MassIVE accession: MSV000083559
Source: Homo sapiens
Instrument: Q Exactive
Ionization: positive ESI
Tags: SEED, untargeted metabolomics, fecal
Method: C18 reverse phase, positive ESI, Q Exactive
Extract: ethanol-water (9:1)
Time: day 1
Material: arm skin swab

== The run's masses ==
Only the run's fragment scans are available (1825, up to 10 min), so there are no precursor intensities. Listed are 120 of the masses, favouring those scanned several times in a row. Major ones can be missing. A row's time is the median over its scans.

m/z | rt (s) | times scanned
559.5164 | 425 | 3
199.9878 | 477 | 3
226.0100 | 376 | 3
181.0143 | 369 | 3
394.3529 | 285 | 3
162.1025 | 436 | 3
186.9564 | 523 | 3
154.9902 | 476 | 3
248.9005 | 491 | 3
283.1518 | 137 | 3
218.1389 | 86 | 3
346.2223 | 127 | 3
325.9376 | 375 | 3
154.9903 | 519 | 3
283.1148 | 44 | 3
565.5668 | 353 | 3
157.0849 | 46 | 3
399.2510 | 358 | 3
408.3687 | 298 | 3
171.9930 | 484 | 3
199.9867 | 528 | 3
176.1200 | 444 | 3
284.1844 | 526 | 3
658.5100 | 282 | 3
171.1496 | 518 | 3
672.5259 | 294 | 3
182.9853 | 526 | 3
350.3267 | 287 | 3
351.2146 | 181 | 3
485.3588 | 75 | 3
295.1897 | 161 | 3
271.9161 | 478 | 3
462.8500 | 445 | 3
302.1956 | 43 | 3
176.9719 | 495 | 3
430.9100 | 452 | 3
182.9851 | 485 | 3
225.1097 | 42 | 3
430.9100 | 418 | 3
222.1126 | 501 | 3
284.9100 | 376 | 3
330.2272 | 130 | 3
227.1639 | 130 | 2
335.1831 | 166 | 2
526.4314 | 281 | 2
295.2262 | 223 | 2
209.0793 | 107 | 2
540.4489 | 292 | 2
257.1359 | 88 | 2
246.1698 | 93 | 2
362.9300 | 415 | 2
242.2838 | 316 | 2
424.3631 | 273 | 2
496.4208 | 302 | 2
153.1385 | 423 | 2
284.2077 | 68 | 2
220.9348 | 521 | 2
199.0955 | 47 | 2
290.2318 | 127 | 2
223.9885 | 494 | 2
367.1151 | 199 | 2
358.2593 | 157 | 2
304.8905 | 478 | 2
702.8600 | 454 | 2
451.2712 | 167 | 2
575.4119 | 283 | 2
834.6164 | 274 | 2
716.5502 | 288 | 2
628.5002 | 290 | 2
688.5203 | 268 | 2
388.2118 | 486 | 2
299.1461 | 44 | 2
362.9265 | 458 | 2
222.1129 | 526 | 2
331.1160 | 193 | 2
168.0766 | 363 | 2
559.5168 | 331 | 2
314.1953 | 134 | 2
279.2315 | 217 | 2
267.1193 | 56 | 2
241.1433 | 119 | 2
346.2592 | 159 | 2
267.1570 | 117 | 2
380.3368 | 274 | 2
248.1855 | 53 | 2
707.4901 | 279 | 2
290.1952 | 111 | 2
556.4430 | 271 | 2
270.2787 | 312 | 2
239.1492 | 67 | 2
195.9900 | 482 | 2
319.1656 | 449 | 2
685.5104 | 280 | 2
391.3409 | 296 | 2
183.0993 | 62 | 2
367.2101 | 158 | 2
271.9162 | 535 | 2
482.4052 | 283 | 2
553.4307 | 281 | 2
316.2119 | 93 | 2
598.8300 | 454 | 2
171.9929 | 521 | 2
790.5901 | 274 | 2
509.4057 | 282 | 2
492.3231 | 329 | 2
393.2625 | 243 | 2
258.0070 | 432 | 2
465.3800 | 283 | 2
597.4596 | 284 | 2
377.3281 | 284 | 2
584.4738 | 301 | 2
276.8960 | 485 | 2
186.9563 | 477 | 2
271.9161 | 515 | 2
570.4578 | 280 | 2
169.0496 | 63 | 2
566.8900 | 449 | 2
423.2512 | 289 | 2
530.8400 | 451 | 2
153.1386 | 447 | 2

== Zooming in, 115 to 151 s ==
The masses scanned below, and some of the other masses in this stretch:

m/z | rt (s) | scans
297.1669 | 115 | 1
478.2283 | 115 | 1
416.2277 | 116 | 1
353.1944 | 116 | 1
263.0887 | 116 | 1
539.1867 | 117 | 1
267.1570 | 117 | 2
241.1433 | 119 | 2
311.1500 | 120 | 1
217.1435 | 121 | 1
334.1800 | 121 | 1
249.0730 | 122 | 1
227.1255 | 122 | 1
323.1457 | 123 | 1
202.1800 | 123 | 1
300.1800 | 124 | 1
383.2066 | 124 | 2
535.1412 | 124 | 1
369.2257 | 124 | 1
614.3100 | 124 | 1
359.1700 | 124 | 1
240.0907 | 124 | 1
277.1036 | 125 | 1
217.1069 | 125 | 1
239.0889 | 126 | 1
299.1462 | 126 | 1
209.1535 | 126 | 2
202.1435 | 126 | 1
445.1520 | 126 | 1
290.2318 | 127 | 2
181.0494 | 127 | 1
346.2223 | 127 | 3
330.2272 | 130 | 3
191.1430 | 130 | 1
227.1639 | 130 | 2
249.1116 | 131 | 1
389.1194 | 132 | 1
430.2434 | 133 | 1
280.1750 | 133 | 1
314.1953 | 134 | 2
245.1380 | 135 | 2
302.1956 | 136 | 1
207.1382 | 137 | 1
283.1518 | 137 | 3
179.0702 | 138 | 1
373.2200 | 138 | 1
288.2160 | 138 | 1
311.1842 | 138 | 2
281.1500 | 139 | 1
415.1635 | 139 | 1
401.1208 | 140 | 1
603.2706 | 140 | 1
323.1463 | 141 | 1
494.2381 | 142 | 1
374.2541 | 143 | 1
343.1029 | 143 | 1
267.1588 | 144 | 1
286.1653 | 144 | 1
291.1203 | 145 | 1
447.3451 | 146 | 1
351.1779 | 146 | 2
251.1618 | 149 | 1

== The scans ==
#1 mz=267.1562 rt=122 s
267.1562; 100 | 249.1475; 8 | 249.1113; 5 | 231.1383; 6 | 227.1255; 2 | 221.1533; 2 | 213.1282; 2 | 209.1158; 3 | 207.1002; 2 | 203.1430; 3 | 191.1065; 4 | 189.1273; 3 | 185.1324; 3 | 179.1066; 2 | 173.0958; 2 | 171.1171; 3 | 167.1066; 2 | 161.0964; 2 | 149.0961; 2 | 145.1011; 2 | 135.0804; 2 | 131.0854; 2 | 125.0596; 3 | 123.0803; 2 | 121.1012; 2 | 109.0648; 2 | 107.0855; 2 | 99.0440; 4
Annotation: Best ion formula, uncertain: C13H24NaO4+. This scan alone may not settle the call.
Annotated peaks: m/z 267.1562 C13H24NaO4+ precursor | m/z 249.1475 C13H22NaO3+ (loss of H2O) | m/z 227.1255 C10H20NaO4+ (loss of C3H4) | m/z 209.1158 C10H18NaO3+ (loss of C3H6O) | m/z 207.1002 C10H16NaO3+ (loss of C3H8O) | m/z 189.1273 C13H17O+ | m/z 179.1066 C11H15O2+ | m/z 171.1171 C13H15+ | m/z 167.1066 C10H15O2+ | m/z 161.0964 C11H13O+ | m/z 149.0961 C10H13O+ | m/z 145.1011 C11H13+ | m/z 135.0804 C9H11O+ | m/z 131.0854 C10H11+ | m/z 125.0596 C7H9O2+ | m/z 123.0803 C8H11O+ | m/z 121.1012 C9H13+ | m/z 109.0648 C7H9O+ | m/z 107.0855 C8H11+ | m/z 99.0440 C5H7O2+

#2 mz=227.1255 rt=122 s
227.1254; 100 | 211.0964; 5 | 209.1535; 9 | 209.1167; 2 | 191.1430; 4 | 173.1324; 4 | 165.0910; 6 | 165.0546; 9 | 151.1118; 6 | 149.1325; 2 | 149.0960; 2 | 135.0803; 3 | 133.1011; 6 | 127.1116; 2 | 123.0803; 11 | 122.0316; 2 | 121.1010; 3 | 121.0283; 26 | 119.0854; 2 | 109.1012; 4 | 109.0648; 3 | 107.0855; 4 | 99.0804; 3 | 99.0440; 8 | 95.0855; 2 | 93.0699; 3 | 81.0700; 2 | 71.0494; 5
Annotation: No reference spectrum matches. No confident formula. Small ions: 71.0494 C4H7O+.

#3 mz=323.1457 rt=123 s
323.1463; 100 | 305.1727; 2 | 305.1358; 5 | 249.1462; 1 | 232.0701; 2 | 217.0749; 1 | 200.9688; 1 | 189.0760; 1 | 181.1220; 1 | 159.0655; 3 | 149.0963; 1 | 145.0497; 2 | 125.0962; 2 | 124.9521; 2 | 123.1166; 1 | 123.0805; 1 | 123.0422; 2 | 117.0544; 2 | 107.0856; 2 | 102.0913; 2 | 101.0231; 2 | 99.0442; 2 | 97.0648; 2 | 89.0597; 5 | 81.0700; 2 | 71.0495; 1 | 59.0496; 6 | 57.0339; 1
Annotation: C15H24NaO6+; most likely C15H24O6 as [M+Na]+. No structure assigned.
Annotated peaks: m/z 323.1463 C15H24NaO6+ precursor | m/z 305.1358 C15H22NaO5+ (loss of H2O) | m/z 249.1462 C13H22NaO3+ (loss of C2H2O3) | m/z 189.0760 C8H13O5+ | m/z 181.1220 C11H17O2+ | m/z 159.0655 C7H11O4+ | m/z 149.0963 C10H13O+ | m/z 145.0497 C6H9O4+ | m/z 125.0962 C8H13O+ | m/z 123.1166 C9H15+ | m/z 123.0805 C8H11O+ | m/z 123.0422 C5H8NaO2+ | m/z 117.0544 C5H9O3+ | m/z 107.0856 C8H11+ | m/z 101.0231 C4H5O3+ | m/z 99.0442 C5H7O2+ | m/z 97.0648 C6H9O+ | m/z 89.0597 C4H9O2+ | m/z 81.0700 C6H9+ | m/z 71.0495 C4H7O+ | m/z 59.0496 C3H7O+ | m/z 57.0339 C3H5O+

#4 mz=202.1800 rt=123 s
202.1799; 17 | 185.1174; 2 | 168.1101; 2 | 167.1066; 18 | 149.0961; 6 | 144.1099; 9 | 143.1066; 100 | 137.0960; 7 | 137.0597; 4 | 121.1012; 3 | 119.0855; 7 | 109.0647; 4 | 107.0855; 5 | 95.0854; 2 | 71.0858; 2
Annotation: Tentatively Hexanoylcholine, CCCCCC(=O)OCC[N+](C)(C)C (C11H24NO2, [M]+). Likely class: Organonitrogen compounds. This scan alone may not settle the call.
Chance of each structure for C11H24NO2 [M]+: Hexanoylcholine, CCCCCC(=O)OCC[N+](C)(C)C: 0.55 | none of these: 0.45
Annotated peaks: m/z 202.1799 C11H24NO2+ precursor | m/z 143.1066 C8H15O2+ (loss of C3H9N) | m/z 107.0855 C8H11+

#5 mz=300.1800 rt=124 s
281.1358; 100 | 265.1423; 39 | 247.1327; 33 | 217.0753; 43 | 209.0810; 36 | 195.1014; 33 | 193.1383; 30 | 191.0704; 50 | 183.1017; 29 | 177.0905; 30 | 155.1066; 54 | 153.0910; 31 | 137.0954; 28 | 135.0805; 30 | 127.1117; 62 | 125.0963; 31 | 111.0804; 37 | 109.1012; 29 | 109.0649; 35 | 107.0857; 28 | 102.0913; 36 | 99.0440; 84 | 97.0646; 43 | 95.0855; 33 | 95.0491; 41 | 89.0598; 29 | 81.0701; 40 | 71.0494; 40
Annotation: Best ion formula, uncertain: C15H26NO5+.
Annotated peaks: m/z 265.1423 C15H21O4+ (loss of H2O + NH3) | m/z 247.1327 C15H19O3+ (loss of 2 H2O + NH3) | m/z 195.1014 C11H15O3+ | m/z 183.1017 C10H15O3+ | m/z 155.1066 C9H15O2+ | m/z 153.0910 C9H13O2+ | m/z 137.0954 C9H13O+ | m/z 135.0805 C9H11O+ | m/z 127.1117 C8H15O+ | m/z 125.0963 C8H13O+ | m/z 111.0804 C7H11O+ | m/z 109.1012 C8H13+ | m/z 109.0649 C7H9O+ | m/z 107.0857 C8H11+ | m/z 99.0440 C5H7O2+ | m/z 97.0646 C6H9O+ | m/z 95.0855 C7H11+ | m/z 95.0491 C6H7O+ | m/z 89.0598 C4H9O2+ | m/z 81.0701 C6H9+ | m/z 71.0494 C4H7O+

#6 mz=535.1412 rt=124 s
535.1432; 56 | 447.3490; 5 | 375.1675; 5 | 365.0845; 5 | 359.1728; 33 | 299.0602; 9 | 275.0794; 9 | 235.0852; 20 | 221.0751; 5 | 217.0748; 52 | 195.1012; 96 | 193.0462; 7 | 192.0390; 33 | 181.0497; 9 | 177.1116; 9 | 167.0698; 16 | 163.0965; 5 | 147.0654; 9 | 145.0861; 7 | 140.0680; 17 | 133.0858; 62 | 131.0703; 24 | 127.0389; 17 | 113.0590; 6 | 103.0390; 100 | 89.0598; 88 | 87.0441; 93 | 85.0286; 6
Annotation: C23H28NaO13+; most likely C23H28O13 as [M+Na]+. No structure assigned.
Chance of each structure for C23H28O13 [M+Na]+: COc1cc(OC2OC(COC(=O)c3cc(OC)c(O)c(OC)c3)C(O)C(O)C2O)cc(OC)c1O (in silico): 0.15 | COc1cc(C(=O)OCC2OC(Oc3c(OC)cc(O)cc3OC)C(O)C(O)C2O)cc(OC)c1O: 0.03 | COc1cc(C(=O)OCC2OC(Oc3cc(O)c(OC)c(OC)c3)C(O)C(O)C2O)cc(OC)c1O: 0.03 | none of these: 0.79
Annotated peaks: m/z 535.1432 C23H28NaO13+ precursor | m/z 365.0845 C15H18NaO9+ | m/z 299.0602 C9H15O11+ | m/z 195.1012 C11H15O3+ | m/z 193.0462 C8H10NaO4+ | m/z 192.0390 C8H9NaO4+• | m/z 181.0497 C9H9O4+ | m/z 177.1116 C8H17O4+ | m/z 167.0698 C9H11O3+ | m/z 163.0965 C7H15O4+ | m/z 147.0654 C6H11O4+ | m/z 145.0861 C7H13O3+ | m/z 133.0858 C6H13O3+ | m/z 131.0703 C6H11O3+ | m/z 127.0389 C6H7O3+ | m/z 113.0590 C6H9O2+ | m/z 103.0390 C4H7O3+ | m/z 89.0598 C4H9O2+ | m/z 87.0441 C4H7O2+ | m/z 85.0286 C4H5O2+

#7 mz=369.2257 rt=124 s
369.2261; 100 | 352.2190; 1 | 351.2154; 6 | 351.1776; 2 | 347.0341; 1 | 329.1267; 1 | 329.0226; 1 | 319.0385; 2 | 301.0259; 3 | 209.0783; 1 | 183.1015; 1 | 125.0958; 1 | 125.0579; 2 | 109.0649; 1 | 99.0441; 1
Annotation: Best ion formula, uncertain: C18H34NaO6+.

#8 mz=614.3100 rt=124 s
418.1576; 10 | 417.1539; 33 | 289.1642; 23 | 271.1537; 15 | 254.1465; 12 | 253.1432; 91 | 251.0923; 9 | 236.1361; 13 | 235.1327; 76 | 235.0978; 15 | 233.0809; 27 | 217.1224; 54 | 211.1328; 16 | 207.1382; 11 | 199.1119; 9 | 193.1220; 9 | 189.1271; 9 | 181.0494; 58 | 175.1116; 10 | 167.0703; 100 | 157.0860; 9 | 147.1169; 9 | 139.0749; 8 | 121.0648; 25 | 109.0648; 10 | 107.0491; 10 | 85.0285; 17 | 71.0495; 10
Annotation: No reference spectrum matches. No confident formula. Small ions: 157.0860 C8H13O3+, 147.1169 C11H15+, 109.0648 C7H9O+, 85.0285 C4H5O2+, 71.0495 C4H7O+.

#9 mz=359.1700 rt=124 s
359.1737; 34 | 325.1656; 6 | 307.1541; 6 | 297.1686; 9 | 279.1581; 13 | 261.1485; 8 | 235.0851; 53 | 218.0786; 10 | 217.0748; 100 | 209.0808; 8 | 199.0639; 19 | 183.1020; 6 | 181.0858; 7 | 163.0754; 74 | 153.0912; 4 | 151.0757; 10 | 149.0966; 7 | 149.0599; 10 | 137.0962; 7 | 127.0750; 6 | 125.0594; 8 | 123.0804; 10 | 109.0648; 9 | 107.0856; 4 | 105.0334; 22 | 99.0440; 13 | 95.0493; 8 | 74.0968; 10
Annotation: Best ion formula, uncertain: C17H27O8+. Another ion of the same compound would help confirm this.

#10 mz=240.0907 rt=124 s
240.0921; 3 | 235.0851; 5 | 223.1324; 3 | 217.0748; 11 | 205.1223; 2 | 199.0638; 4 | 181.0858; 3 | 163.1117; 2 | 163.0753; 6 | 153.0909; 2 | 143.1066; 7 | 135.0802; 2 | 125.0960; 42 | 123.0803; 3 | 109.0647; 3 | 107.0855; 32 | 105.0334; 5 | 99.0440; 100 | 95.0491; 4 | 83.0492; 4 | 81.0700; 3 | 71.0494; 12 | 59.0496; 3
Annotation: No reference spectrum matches. No confident formula. Small ions: 107.0855 C8H11+, 71.0494 C4H7O+.

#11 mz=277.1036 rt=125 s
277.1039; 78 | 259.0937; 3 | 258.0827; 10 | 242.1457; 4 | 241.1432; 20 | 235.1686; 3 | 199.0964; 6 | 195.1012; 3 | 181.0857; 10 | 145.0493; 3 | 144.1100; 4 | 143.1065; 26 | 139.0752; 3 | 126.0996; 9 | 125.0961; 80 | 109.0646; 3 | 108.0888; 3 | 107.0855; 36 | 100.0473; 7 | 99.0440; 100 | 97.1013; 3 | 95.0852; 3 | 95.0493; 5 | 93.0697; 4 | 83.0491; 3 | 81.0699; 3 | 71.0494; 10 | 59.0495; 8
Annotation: Best ion formula, uncertain: C13H18NaO5+. This scan alone may not settle the call.
Annotated peaks: m/z 277.1039 C13H18NaO5+ precursor | m/z 199.0964 C10H15O4+ (loss of C3H3NaO) | m/z 181.0857 C10H13O3+ (loss of C3H5NaO2) | m/z 143.1065 C8H15O2+ | m/z 125.0961 C8H13O+ | m/z 107.0855 C8H11+ | m/z 99.0440 C5H7O2+ | m/z 95.0493 C6H7O+ | m/z 71.0494 C4H7O+ | m/z 59.0495 C3H7O+

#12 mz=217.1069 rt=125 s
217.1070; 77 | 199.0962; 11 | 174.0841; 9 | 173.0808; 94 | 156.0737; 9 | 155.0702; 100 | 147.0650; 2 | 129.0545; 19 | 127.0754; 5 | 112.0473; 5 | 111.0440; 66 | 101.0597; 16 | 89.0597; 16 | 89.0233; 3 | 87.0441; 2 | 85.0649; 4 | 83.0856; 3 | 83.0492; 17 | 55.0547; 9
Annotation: Tentatively Lactone G (AA-DEG), O=C1CCCCC(=O)OCCOCCO1 (C10H16O5, [M+H]+).
Chance of each structure for C10H16O5 [M+H]+: Lactone G (AA-DEG), O=C1CCCCC(=O)OCCOCCO1: 0.63 | none of these: 0.37
Annotated peaks: m/z 217.1070 C10H17O5+ precursor | m/z 199.0962 C10H15O4+ (loss of H2O) | m/z 173.0808 C8H13O4+ (loss of C2H4O) | m/z 155.0702 C8H11O3+ (loss of C2H6O2) | m/z 129.0545 C6H9O3+ (loss of C4H8O2) | m/z 127.0754 C7H11O2+ (loss of C3H6O3) | m/z 111.0440 C6H7O2+ | m/z 101.0597 C5H9O2+ | m/z 89.0597 C4H9O2+ | m/z 83.0492 C5H7O+ | m/z 55.0547 C4H7+

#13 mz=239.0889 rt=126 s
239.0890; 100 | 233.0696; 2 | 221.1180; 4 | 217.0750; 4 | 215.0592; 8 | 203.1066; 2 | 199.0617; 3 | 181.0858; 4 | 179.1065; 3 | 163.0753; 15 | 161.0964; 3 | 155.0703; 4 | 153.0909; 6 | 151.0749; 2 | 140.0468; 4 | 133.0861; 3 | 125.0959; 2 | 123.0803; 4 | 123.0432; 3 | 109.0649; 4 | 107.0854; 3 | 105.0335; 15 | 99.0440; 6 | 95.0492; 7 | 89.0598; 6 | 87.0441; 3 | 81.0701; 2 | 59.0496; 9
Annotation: Comes out with scan 12, and together they fit one molecule, C10H16O5, as [M+H]+ there and [M+Na]+ here. So this ion is probably C10H16NaO5+.
Annotated peaks: m/z 239.0890 C10H16NaO5+ precursor | m/z 181.0858 C10H13O3+ | m/z 163.0753 C10H11O2+ | m/z 155.0703 C8H11O3+ (loss of C2H5NaO2) | m/z 153.0909 C9H13O2+ (loss of CH3NaO3) | m/z 151.0749 C9H11O2+ | m/z 140.0468 C7H8O3+• | m/z 133.0861 C6H13O3+ | m/z 125.0959 C8H13O+ | m/z 123.0803 C8H11O+ | m/z 123.0432 C7H7O2+ | m/z 109.0649 C7H9O+ | m/z 107.0854 C8H11+ | m/z 105.0335 C7H5O+ | m/z 99.0440 C5H7O2+ | m/z 95.0492 C6H7O+ | m/z 89.0598 C4H9O2+ | m/z 87.0441 C4H7O2+ | m/z 81.0701 C6H9+ | m/z 59.0496 C3H7O+

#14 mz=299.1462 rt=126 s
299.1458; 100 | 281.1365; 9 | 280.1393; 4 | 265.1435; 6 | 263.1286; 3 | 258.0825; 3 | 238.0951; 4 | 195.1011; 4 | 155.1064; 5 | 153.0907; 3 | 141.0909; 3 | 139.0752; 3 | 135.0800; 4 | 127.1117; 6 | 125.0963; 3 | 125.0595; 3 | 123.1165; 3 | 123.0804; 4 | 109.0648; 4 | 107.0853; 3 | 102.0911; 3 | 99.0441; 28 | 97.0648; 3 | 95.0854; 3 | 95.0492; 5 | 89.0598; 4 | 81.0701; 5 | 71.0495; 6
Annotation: Best ion formula, uncertain: C13H24NaO6+. Another ion of the same compound would help confirm this.
Annotated peaks: m/z 299.1458 C13H24NaO6+ precursor | m/z 281.1365 C13H22NaO5+ (loss of H2O) | m/z 195.1011 C11H15O3+ | m/z 155.1064 C9H15O2+ | m/z 153.0907 C9H13O2+ | m/z 141.0909 C8H13O2+ | m/z 139.0752 C8H11O2+ | m/z 135.0800 C9H11O+ | m/z 127.1117 C8H15O+ | m/z 125.0963 C8H13O+ | m/z 125.0595 C7H9O2+ | m/z 123.1165 C9H15+ | m/z 123.0804 C8H11O+ | m/z 109.0648 C7H9O+ | m/z 107.0853 C8H11+ | m/z 99.0441 C5H7O2+ | m/z 97.0648 C6H9O+ | m/z 95.0854 C7H11+ | m/z 95.0492 C6H7O+ | m/z 89.0598 C4H9O2+ | m/z 81.0701 C6H9+ | m/z 71.0495 C4H7O+

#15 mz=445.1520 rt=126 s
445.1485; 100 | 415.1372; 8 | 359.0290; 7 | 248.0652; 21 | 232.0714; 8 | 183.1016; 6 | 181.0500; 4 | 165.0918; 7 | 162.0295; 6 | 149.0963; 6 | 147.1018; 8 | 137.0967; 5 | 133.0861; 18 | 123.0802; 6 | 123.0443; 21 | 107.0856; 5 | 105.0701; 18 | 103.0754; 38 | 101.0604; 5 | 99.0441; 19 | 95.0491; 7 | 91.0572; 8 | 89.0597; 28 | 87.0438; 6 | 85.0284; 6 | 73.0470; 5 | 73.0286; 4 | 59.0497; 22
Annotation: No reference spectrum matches. Tentative formulas, best first: C20H29O9S+ 0.32. Small ions: 165.0918 C10H13O2+, 149.0963 C10H13O+, 147.1018 C7H15O3+, 137.0967 C9H13O+, 133.0861 C6H13O3+, 123.0443 C7H7O2+, 107.0856 C8H11+, 105.0701 C8H9+, 103.0754 C5H11O2+, 101.0604 C5H9O2+, 99.0441 C5H7O2+, 89.0597 C4H9O2+, 87.0438 C4H7O2+, 85.0284 C4H5O2+, 73.0286 C3H5O2+, 59.0497 C3H7O+. Often a marker: 133.0861 (polyethylene glycol unit), 89.0597 (polyethylene glycol unit); isomers are possible.

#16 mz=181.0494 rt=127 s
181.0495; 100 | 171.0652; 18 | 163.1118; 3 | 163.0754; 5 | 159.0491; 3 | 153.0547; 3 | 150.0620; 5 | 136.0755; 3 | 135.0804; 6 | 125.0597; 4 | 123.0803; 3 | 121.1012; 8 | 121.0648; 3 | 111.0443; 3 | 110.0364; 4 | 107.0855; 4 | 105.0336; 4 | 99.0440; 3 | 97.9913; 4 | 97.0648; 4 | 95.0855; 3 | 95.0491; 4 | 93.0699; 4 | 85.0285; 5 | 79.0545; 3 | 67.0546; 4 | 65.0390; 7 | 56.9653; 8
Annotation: Tentatively Syringic acid, COc1cc(C(=O)O)cc(OC)c1O (C9H10O5, [M+H-H2O]+).

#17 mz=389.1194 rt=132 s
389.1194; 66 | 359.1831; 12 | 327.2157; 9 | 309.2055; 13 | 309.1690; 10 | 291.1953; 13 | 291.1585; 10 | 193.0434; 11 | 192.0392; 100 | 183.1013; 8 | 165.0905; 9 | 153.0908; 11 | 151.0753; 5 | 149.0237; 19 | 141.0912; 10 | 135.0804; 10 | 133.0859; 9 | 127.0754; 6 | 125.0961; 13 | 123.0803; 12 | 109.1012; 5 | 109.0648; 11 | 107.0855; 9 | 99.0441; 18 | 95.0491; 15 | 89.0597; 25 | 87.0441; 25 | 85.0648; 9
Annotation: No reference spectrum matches. No confident formula. Small ions: 141.0912 C8H13O2+, 109.1012 C8H13+, 109.0648 C7H9O+, 107.0855 C8H11+, 99.0441 C5H7O2+, 89.0597 C4H9O2+, 87.0441 C4H7O2+, 85.0648 C5H9O+. Often a marker: 89.0597 (polyethylene glycol unit); isomers are possible.

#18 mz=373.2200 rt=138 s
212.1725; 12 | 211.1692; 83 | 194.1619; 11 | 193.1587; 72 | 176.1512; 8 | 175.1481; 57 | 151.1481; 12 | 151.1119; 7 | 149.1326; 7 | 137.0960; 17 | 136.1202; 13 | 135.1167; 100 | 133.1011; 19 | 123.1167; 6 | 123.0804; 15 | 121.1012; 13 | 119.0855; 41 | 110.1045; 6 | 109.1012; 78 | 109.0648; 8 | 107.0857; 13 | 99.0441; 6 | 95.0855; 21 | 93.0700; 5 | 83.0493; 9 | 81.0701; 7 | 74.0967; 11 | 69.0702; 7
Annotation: C19H33O7+; most likely C19H32O7 as [M+H]+. No structure assigned.
Chance of each structure for C19H32O7 [M+H]+: CC1=CC(=O)CC(C)(C)C1CCC(C)OC1OC(CO)C(O)C(O)C1O: 0.12 | none of these: 0.88
Annotated peaks: m/z 211.1692 C13H23O2+ | m/z 193.1587 C13H21O+ | m/z 175.1481 C13H19+ | m/z 151.1481 C11H19+ | m/z 151.1119 C10H15O+ | m/z 149.1326 C11H17+ | m/z 137.0960 C9H13O+ | m/z 135.1167 C10H15+ | m/z 133.1011 C10H13+ | m/z 123.1167 C9H15+ | m/z 123.0804 C8H11O+ | m/z 121.1012 C9H13+ | m/z 119.0855 C9H11+ | m/z 109.1012 C8H13+ | m/z 109.0648 C7H9O+ | m/z 107.0857 C8H11+ | m/z 99.0441 C5H7O2+ | m/z 95.0855 C7H11+ | m/z 93.0700 C7H9+ | m/z 83.0493 C5H7O+ | m/z 81.0701 C6H9+ | m/z 69.0702 C5H9+

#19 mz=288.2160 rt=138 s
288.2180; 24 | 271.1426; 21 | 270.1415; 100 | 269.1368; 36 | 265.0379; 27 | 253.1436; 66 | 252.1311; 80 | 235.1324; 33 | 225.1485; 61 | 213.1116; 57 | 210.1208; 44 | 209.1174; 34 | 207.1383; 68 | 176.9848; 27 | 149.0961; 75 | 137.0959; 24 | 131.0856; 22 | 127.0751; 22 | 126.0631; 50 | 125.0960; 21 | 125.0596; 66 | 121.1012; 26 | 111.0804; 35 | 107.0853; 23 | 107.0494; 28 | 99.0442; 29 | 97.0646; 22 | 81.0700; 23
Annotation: Best ion formula, uncertain: C15H30NO4+. This scan alone may not settle the call.
Annotated peaks: m/z 288.2180 C15H30NO4+ precursor | m/z 225.1485 C13H21O3+ | m/z 207.1383 C13H19O2+ | m/z 149.0961 C10H13O+ | m/z 137.0959 C9H13O+ | m/z 131.0856 C10H11+ | m/z 127.0751 C7H11O2+ | m/z 125.0960 C8H13O+ | m/z 125.0596 C7H9O2+ | m/z 121.1012 C9H13+ | m/z 111.0804 C7H11O+ | m/z 107.0853 C8H11+ | m/z 107.0494 C7H7O+ | m/z 99.0442 C5H7O2+ | m/z 97.0646 C6H9O+ | m/z 81.0700 C6H9+

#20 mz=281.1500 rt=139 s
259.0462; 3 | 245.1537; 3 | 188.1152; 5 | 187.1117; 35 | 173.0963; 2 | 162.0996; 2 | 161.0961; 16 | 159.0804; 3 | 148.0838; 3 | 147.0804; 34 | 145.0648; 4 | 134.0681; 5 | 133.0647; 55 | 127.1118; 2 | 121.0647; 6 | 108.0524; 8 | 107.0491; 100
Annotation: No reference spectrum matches. Tentative formulas, best first: C14H21N2O4+ 0.33.

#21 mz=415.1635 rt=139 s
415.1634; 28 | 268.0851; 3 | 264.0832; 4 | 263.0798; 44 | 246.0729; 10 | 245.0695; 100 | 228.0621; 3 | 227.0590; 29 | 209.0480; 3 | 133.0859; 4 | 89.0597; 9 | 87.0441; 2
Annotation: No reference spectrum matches. Tentative formulas, best first: C16H33O8P2+ 0.09. Small ions: 89.0597 C4H9O2+.

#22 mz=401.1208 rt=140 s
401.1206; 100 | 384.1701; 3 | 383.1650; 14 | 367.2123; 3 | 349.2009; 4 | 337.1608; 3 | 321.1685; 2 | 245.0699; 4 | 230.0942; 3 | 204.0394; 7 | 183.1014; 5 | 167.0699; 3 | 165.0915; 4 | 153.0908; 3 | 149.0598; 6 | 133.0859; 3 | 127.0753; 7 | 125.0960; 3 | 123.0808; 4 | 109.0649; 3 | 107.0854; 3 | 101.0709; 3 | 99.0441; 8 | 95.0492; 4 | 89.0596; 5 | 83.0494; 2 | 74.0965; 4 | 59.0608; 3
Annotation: C19H22NaO8+; most likely C19H22O8 as [M+Na]+. No structure assigned. This scan alone may not settle the call.
Annotated peaks: m/z 401.1206 C19H22NaO8+ precursor | m/z 230.0942 C14H14O3+• | m/z 204.0394 C9H9NaO4+• | m/z 183.1014 C10H15O3+ | m/z 167.0699 C9H11O3+ | m/z 165.0915 C10H13O2+ | m/z 153.0908 C9H13O2+ | m/z 149.0598 C9H9O2+ | m/z 133.0859 C6H13O3+ | m/z 127.0753 C7H11O2+ | m/z 125.0960 C8H13O+ | m/z 123.0808 C8H11O+ | m/z 109.0649 C7H9O+ | m/z 107.0854 C8H11+ | m/z 99.0441 C5H7O2+ | m/z 95.0492 C6H7O+ | m/z 89.0596 C4H9O2+ | m/z 83.0494 C5H7O+

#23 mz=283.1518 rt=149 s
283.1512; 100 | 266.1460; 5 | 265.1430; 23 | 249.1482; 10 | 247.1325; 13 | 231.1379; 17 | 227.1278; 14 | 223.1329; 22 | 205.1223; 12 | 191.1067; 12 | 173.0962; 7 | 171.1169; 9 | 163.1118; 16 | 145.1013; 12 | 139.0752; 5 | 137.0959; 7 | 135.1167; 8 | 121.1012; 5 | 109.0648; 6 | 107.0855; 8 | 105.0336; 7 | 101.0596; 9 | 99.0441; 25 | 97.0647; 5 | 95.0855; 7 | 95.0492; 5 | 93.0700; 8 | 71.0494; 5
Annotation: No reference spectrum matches. No confident formula. Small ions: 171.1169 C13H15+, 145.1013 C11H13+, 121.1012 C9H13+, 107.0855 C8H11+, 95.0855 C7H11+, 93.0700 C7H9+, 71.0494 C4H7O+.

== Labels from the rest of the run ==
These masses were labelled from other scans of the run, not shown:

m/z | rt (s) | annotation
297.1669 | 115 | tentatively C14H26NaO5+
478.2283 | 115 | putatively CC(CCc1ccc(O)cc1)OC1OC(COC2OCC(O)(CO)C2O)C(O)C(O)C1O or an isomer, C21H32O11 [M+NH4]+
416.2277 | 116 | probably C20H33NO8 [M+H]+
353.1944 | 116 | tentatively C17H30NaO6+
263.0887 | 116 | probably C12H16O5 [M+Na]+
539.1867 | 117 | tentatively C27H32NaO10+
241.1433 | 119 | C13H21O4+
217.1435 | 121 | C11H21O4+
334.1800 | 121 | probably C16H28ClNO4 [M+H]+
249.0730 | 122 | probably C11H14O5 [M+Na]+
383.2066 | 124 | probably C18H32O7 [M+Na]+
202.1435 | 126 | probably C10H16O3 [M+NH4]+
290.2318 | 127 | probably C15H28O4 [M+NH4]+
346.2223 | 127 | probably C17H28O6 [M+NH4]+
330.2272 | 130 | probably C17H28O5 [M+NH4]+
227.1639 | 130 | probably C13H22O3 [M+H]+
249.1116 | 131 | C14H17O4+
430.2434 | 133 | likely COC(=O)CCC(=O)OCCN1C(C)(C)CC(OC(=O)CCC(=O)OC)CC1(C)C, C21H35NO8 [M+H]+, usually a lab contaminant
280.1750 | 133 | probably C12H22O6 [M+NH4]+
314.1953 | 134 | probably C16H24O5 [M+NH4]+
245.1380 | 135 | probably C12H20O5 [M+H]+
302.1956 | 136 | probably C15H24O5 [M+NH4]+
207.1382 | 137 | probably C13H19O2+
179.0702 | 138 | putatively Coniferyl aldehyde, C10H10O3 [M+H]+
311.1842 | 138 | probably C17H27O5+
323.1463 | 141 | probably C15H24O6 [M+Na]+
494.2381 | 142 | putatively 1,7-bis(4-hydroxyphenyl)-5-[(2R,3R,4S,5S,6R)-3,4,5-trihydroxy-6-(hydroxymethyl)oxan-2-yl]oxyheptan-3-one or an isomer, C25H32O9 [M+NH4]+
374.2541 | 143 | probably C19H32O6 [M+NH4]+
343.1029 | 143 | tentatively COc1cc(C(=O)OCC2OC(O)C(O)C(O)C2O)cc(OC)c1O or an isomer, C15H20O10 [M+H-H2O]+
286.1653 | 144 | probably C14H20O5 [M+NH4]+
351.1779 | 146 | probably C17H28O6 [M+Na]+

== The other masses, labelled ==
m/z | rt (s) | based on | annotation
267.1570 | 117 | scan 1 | tentatively C13H24NaO4+
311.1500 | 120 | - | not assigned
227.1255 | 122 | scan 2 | not assigned
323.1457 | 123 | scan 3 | probably C15H24O6 [M+Na]+
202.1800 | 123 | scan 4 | tentatively Hexanoylcholine, C11H24NO2 [M]+
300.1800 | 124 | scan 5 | tentatively C15H26NO5+
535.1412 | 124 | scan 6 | probably C23H28O13 [M+Na]+
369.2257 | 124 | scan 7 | tentatively C18H34NaO6+
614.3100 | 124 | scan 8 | not assigned
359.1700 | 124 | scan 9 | tentatively C17H27O8+
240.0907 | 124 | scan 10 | not assigned
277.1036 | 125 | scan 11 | tentatively C13H18NaO5+
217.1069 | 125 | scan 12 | tentatively Lactone G (AA-DEG), C10H16O5 [M+H]+, usually a lab contaminant
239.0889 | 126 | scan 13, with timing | probably [M+Na]+ of the molecule that gives 217.1069 (tentatively Lactone G (AA-DEG)), usually a lab contaminant
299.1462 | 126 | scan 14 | tentatively C13H24NaO6+
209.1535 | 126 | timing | probably [M+H-H2O]+ of the molecule that gives 227.1639 (C13H22O3)
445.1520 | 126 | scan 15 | not assigned
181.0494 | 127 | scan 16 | tentatively Syringic acid, C9H10O5 [M+H-H2O]+
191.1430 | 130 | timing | probably [M+H-2H2O]+ of the molecule that gives 227.1639 (C13H22O3)
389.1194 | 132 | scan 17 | not assigned
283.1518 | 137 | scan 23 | not assigned
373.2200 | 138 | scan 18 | probably C19H32O7 [M+H]+
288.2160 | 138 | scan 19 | tentatively C15H30NO4+
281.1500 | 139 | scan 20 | not assigned
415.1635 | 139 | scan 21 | not assigned
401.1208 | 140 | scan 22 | probably C19H22O8 [M+Na]+
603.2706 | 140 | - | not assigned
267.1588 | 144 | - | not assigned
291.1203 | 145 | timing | probably [M+Na]+ of the molecule that gives 286.1653 (C14H20O5)
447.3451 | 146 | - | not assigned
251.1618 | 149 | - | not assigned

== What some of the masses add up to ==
- At 125 s, 2 masses probably come from one molecule, tentatively Lactone G (AA-DEG) (C10H16O5), usually a lab contaminant: 217.1069 [M+H]+ and 239.0889 [M+Na]+.
- At 130 s, 3 masses probably come from one molecule, C13H22O3: 227.1639 [M+H]+, 209.1535 [M+H-H2O]+ and 191.1430 [M+H-2H2O]+.
- At 144 s, 2 masses probably come from one molecule, C14H20O5: 286.1653 [M+NH4]+ and 291.1203 [M+Na]+.